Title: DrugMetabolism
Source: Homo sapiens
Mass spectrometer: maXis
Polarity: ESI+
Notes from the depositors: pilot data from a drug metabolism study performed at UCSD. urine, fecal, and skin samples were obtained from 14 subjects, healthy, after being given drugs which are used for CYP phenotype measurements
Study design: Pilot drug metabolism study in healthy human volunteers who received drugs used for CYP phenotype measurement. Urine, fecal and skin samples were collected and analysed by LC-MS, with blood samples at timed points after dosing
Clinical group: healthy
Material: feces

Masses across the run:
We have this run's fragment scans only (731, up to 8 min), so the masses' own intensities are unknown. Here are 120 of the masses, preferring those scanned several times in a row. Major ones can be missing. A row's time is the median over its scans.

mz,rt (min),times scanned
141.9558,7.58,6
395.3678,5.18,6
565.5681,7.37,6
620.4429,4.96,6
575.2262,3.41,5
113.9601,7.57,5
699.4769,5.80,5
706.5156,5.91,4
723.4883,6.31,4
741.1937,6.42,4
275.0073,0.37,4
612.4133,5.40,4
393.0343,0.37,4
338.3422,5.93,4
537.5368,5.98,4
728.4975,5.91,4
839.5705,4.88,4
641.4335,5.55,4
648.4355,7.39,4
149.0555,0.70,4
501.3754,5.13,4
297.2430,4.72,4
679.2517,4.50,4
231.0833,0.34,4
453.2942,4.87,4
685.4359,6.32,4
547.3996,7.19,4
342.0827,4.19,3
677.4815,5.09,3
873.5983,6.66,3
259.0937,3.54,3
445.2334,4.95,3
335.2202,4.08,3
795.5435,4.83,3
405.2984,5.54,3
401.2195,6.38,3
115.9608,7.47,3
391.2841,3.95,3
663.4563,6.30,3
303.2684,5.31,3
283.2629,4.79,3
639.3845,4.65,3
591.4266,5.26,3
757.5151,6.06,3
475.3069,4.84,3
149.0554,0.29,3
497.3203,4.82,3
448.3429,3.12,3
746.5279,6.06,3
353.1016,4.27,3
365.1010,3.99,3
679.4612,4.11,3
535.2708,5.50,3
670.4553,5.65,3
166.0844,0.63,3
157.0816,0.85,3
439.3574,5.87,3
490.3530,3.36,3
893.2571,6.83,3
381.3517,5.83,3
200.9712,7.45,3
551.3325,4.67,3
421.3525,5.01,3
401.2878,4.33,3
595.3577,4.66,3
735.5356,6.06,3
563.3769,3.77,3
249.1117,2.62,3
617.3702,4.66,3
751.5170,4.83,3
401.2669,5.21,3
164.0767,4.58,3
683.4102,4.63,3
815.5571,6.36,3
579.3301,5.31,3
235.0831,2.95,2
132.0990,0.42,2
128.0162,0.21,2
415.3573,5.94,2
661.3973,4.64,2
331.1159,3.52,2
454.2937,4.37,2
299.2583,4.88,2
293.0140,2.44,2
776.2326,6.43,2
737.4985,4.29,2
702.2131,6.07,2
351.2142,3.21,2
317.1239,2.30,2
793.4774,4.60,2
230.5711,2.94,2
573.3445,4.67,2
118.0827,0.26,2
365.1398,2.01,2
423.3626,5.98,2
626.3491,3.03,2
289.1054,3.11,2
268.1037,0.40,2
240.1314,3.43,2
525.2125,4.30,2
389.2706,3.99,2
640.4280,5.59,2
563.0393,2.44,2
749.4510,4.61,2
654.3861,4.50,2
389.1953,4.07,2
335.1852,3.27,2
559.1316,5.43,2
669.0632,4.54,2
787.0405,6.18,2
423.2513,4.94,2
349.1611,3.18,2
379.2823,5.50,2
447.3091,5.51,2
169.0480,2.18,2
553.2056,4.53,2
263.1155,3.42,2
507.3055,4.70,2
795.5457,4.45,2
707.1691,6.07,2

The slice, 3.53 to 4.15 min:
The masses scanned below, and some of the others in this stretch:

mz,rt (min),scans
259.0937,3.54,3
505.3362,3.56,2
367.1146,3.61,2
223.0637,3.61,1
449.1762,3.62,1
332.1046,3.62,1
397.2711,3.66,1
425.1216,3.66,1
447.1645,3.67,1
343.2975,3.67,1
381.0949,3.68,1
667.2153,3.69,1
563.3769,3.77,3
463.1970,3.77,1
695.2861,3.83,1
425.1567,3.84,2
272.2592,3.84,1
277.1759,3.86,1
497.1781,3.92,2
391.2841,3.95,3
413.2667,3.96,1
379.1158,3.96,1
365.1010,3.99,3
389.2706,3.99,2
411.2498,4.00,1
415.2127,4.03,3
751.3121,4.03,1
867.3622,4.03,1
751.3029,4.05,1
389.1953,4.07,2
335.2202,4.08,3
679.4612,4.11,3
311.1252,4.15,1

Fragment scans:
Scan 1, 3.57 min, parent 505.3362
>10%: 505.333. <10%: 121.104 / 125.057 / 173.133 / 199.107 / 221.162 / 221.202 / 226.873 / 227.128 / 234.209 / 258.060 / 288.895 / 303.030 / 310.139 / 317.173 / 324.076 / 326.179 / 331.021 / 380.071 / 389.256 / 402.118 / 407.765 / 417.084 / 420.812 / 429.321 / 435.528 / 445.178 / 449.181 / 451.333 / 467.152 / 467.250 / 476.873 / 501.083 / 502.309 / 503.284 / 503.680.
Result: Best ion formula, uncertain: C24H50NaO9+. This ion alone may not settle the call.

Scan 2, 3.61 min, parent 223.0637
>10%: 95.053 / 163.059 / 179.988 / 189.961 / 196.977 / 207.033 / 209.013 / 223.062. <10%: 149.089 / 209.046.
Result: Reads as siloxane background ion. A better scan would help confirm this. Confidence 0.93.

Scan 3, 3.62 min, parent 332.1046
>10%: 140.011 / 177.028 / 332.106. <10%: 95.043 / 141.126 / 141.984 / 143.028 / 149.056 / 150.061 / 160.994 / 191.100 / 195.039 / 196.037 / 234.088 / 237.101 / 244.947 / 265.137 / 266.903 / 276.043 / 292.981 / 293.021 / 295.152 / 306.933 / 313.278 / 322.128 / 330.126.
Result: C12H24NNaO4PS+; most likely C12H24NO4PS as [M+Na]+. No structure assigned. This ion alone may not settle the call. Confidence 0.76.
Peak assignments:
332.106 = C12H24NNaO4PS+ (precursor)
276.043 = C8H16NNaO4PS+ (loss of C4H8)
177.028 = C4H11NaO4P+
141.126 = C9H17O+

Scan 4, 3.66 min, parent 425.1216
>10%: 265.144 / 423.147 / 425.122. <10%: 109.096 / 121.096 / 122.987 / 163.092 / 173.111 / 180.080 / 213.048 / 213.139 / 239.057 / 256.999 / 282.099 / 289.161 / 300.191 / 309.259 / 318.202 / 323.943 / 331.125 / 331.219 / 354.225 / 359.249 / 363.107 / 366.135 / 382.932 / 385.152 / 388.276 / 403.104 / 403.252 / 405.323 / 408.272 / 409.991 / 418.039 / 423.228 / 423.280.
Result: Best ion formula, uncertain: C21H22NaO8+. This ion alone may not settle the call.

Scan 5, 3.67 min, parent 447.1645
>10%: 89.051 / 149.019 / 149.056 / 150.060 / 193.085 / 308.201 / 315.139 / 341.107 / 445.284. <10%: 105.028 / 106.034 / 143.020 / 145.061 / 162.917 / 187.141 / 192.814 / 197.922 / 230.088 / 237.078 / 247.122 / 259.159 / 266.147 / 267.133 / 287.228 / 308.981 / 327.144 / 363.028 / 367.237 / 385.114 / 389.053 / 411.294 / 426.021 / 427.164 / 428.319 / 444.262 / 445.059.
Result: Best ion formula, uncertain: C23H27O9+. A better scan would help confirm this. Much of the strong signal is not assigned to this ion.

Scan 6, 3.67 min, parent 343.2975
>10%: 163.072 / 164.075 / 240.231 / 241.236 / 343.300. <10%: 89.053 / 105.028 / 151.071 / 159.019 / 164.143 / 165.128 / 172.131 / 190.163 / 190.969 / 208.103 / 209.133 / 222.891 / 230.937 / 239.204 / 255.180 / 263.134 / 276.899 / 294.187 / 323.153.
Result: Best ion formula, uncertain: C19H39N2O3+. A better scan would help confirm this. Confidence 0.86.
Peak assignments:
240.231 = C15H30NO+
172.131 = C9H18NO2+
165.128 = C11H17O+
164.143 = C11H18N+
105.028 = C2H5N2O3+

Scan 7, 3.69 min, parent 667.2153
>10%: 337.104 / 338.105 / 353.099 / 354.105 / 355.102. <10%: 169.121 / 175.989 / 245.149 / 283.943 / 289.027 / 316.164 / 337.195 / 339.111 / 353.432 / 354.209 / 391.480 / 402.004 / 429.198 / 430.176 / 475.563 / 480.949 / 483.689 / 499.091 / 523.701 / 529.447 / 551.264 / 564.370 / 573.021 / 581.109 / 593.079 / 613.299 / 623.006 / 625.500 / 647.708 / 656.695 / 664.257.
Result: Candidate ion formulas, none certain: C36H36NaO11+, score 0.12.

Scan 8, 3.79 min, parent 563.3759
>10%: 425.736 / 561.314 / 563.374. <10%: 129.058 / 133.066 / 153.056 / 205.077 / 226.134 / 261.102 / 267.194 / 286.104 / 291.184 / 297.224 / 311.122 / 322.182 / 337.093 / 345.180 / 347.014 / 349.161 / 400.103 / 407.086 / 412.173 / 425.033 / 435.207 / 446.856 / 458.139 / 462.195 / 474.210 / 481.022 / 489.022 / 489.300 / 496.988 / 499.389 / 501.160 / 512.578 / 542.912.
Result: Best ion formula, uncertain: C27H56NaO10+. This ion alone may not settle the call.

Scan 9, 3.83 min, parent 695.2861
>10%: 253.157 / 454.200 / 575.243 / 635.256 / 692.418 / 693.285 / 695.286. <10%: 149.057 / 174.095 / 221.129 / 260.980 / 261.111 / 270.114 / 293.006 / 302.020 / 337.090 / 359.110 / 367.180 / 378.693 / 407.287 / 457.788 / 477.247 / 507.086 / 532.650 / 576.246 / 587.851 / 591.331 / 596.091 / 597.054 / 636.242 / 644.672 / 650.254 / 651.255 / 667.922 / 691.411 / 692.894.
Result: Best ion formula, uncertain: C32H48NaO15+. A better scan would help confirm this.

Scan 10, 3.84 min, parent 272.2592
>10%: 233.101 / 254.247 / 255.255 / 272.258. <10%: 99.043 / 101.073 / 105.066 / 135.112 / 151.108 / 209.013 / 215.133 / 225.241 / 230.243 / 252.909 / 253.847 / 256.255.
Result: Best ion formula, uncertain: C16H34NO2+. Confidence 0.75.
Peak assignments:
272.258 = C16H34NO2+ (precursor)
254.247 = C16H32NO+ (loss of H2O)
99.043 = C5H7O2+
Possible structures for C16H33NO2 [M+H]+ (probability):
3-dehydrohexadecasphinganine, CCCCCCCCCCCCCC(=O)C(N)CO: 0.13
other: 0.87

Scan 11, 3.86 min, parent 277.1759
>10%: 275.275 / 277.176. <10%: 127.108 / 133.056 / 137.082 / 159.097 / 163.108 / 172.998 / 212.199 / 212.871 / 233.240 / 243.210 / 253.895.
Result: Best ion formula, uncertain: C15H26NaO3+. A better scan would help confirm this.

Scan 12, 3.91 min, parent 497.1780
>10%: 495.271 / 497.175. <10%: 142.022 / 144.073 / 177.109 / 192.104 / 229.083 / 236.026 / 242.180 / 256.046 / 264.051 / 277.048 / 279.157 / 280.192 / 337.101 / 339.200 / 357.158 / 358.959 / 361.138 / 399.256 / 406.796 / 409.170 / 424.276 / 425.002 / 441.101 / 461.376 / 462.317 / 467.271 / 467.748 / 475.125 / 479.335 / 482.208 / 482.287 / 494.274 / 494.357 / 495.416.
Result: Ion formula C25H30NaO9+; adduct and structure open. A better scan would help confirm this.

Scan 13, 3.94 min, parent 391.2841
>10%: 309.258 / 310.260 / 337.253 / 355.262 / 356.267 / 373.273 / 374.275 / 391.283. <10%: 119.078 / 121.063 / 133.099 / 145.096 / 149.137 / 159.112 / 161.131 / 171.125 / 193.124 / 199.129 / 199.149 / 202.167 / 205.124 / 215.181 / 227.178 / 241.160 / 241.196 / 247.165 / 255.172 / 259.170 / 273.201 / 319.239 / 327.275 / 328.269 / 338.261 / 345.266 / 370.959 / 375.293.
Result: Tentative: 12-Ketolithocholic acid (C24H38O4, [M+H]+), CC(CCC(=O)O)C1CCC2C3CCC4CC(O)CCC4(C)C3CC(=O)C12C, or a close isomer.
Peak assignments:
391.283 = C24H39O4+ (precursor)
373.273 = C24H37O3+ (loss of H2O)
355.262 = C24H35O2+ (loss of 2 H2O)
337.253 = C24H33O+ (loss of 3 H2O)
319.239 = C24H31+
309.258 = C23H33+
259.170 = C17H23O2+
227.178 = C17H23+
199.149 = C15H19+
161.131 = C12H17+

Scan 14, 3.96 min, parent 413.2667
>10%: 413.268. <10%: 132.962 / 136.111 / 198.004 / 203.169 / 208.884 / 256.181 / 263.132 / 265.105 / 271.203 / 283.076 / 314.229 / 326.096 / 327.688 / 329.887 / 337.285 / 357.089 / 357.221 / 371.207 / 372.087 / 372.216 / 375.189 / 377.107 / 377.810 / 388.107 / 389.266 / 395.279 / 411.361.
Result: Comes out with scan 13, and the two masses fit one molecule, C24H38O4, as [M+H]+ there and [M+Na]+ here. That would make the ion C24H38NaO4+.

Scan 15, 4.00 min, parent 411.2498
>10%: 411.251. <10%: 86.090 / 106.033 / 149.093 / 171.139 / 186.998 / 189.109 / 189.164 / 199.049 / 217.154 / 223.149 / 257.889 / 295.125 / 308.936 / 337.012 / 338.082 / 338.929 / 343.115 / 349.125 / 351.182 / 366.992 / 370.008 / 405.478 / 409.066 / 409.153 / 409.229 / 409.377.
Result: Ion formula C24H36NaO4+; adduct and structure open. This ion alone may not settle the call.

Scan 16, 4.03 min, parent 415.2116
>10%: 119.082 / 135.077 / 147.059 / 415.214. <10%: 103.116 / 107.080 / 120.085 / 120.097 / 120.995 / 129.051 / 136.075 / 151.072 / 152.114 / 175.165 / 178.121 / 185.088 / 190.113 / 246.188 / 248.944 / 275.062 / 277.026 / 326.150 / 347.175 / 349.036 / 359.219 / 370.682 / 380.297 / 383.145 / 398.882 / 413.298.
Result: Best ion formula, uncertain: C24H31O6+. Much of the strong signal is not assigned to this ion.

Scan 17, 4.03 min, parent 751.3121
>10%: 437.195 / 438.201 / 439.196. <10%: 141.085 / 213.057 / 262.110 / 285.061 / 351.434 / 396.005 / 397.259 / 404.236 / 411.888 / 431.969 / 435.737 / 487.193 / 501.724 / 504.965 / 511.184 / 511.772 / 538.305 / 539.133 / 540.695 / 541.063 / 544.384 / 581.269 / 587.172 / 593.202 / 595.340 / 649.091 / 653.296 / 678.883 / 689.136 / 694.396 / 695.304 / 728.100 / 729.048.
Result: Candidate ion formulas, none certain: C44H47O11+, score 0.33.

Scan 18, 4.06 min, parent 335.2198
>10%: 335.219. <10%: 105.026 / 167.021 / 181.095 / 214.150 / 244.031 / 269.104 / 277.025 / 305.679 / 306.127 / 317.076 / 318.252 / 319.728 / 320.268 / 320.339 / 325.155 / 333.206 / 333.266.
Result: Best ion formula, uncertain: C18H32NaO4+. A better scan would help confirm this.

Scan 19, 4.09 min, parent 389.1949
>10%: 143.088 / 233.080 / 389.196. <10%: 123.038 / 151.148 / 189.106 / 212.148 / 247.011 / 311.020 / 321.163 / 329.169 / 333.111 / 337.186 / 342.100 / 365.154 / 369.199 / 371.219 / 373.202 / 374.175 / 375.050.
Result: Best ion formula, uncertain: C20H30NaO6+. A better scan would help confirm this.

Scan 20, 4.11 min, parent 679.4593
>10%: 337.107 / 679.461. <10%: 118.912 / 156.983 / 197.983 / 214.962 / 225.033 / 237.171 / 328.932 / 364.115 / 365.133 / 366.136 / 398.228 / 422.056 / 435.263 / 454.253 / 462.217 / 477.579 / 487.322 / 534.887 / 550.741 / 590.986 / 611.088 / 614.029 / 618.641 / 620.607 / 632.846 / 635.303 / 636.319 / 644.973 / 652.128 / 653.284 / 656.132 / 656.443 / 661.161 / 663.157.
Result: Best ion formula, uncertain: C33H68NaO12+. This ion alone may not settle the call.

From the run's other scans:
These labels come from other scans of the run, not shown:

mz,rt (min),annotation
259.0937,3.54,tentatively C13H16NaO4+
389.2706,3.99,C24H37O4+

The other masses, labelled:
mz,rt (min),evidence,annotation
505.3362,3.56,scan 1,tentatively C24H50NaO9+
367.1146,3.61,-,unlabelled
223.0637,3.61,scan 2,probably a siloxane background ion
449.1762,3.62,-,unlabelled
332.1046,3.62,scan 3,probably C12H24NO4PS [M+Na]+
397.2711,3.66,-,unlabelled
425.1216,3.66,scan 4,tentatively C21H22NaO8+
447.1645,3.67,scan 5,tentatively C23H27O9+ (the spectrum may be mixed)
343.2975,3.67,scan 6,tentatively C19H39N2O3+
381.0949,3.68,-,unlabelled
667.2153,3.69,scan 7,unlabelled
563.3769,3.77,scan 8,tentatively C27H56NaO10+
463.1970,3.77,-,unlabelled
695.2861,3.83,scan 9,tentatively C32H48NaO15+
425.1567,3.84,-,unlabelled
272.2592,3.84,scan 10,tentatively C16H34NO2+
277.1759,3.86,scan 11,tentatively C15H26NaO3+
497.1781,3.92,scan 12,probably C25H30NaO9+
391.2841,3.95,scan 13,"tentatively 12-Ketolithocholic acid or an isomer, C24H38O4 [M+H]+"
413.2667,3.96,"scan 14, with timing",probably [M+Na]+ of the molecule that gives 391.2841 (tentatively 12-Ketolithocholic acid or an isomer)
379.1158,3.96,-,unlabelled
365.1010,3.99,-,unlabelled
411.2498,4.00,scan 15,probably C24H36NaO4+
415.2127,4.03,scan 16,tentatively C24H31O6+ (the spectrum may be mixed)
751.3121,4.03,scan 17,unlabelled
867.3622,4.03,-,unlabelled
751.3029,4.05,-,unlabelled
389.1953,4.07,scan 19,tentatively C20H30NaO6+
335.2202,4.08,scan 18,tentatively C18H32NaO4+
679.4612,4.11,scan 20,tentatively C33H68NaO12+
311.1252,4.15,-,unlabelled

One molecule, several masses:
- At 3.95 min, 2 masses probably come from one molecule, tentatively 12-Ketolithocholic acid or an isomer (C24H38O4): 391.2841 [M+H]+ and 413.2667 [M+Na]+.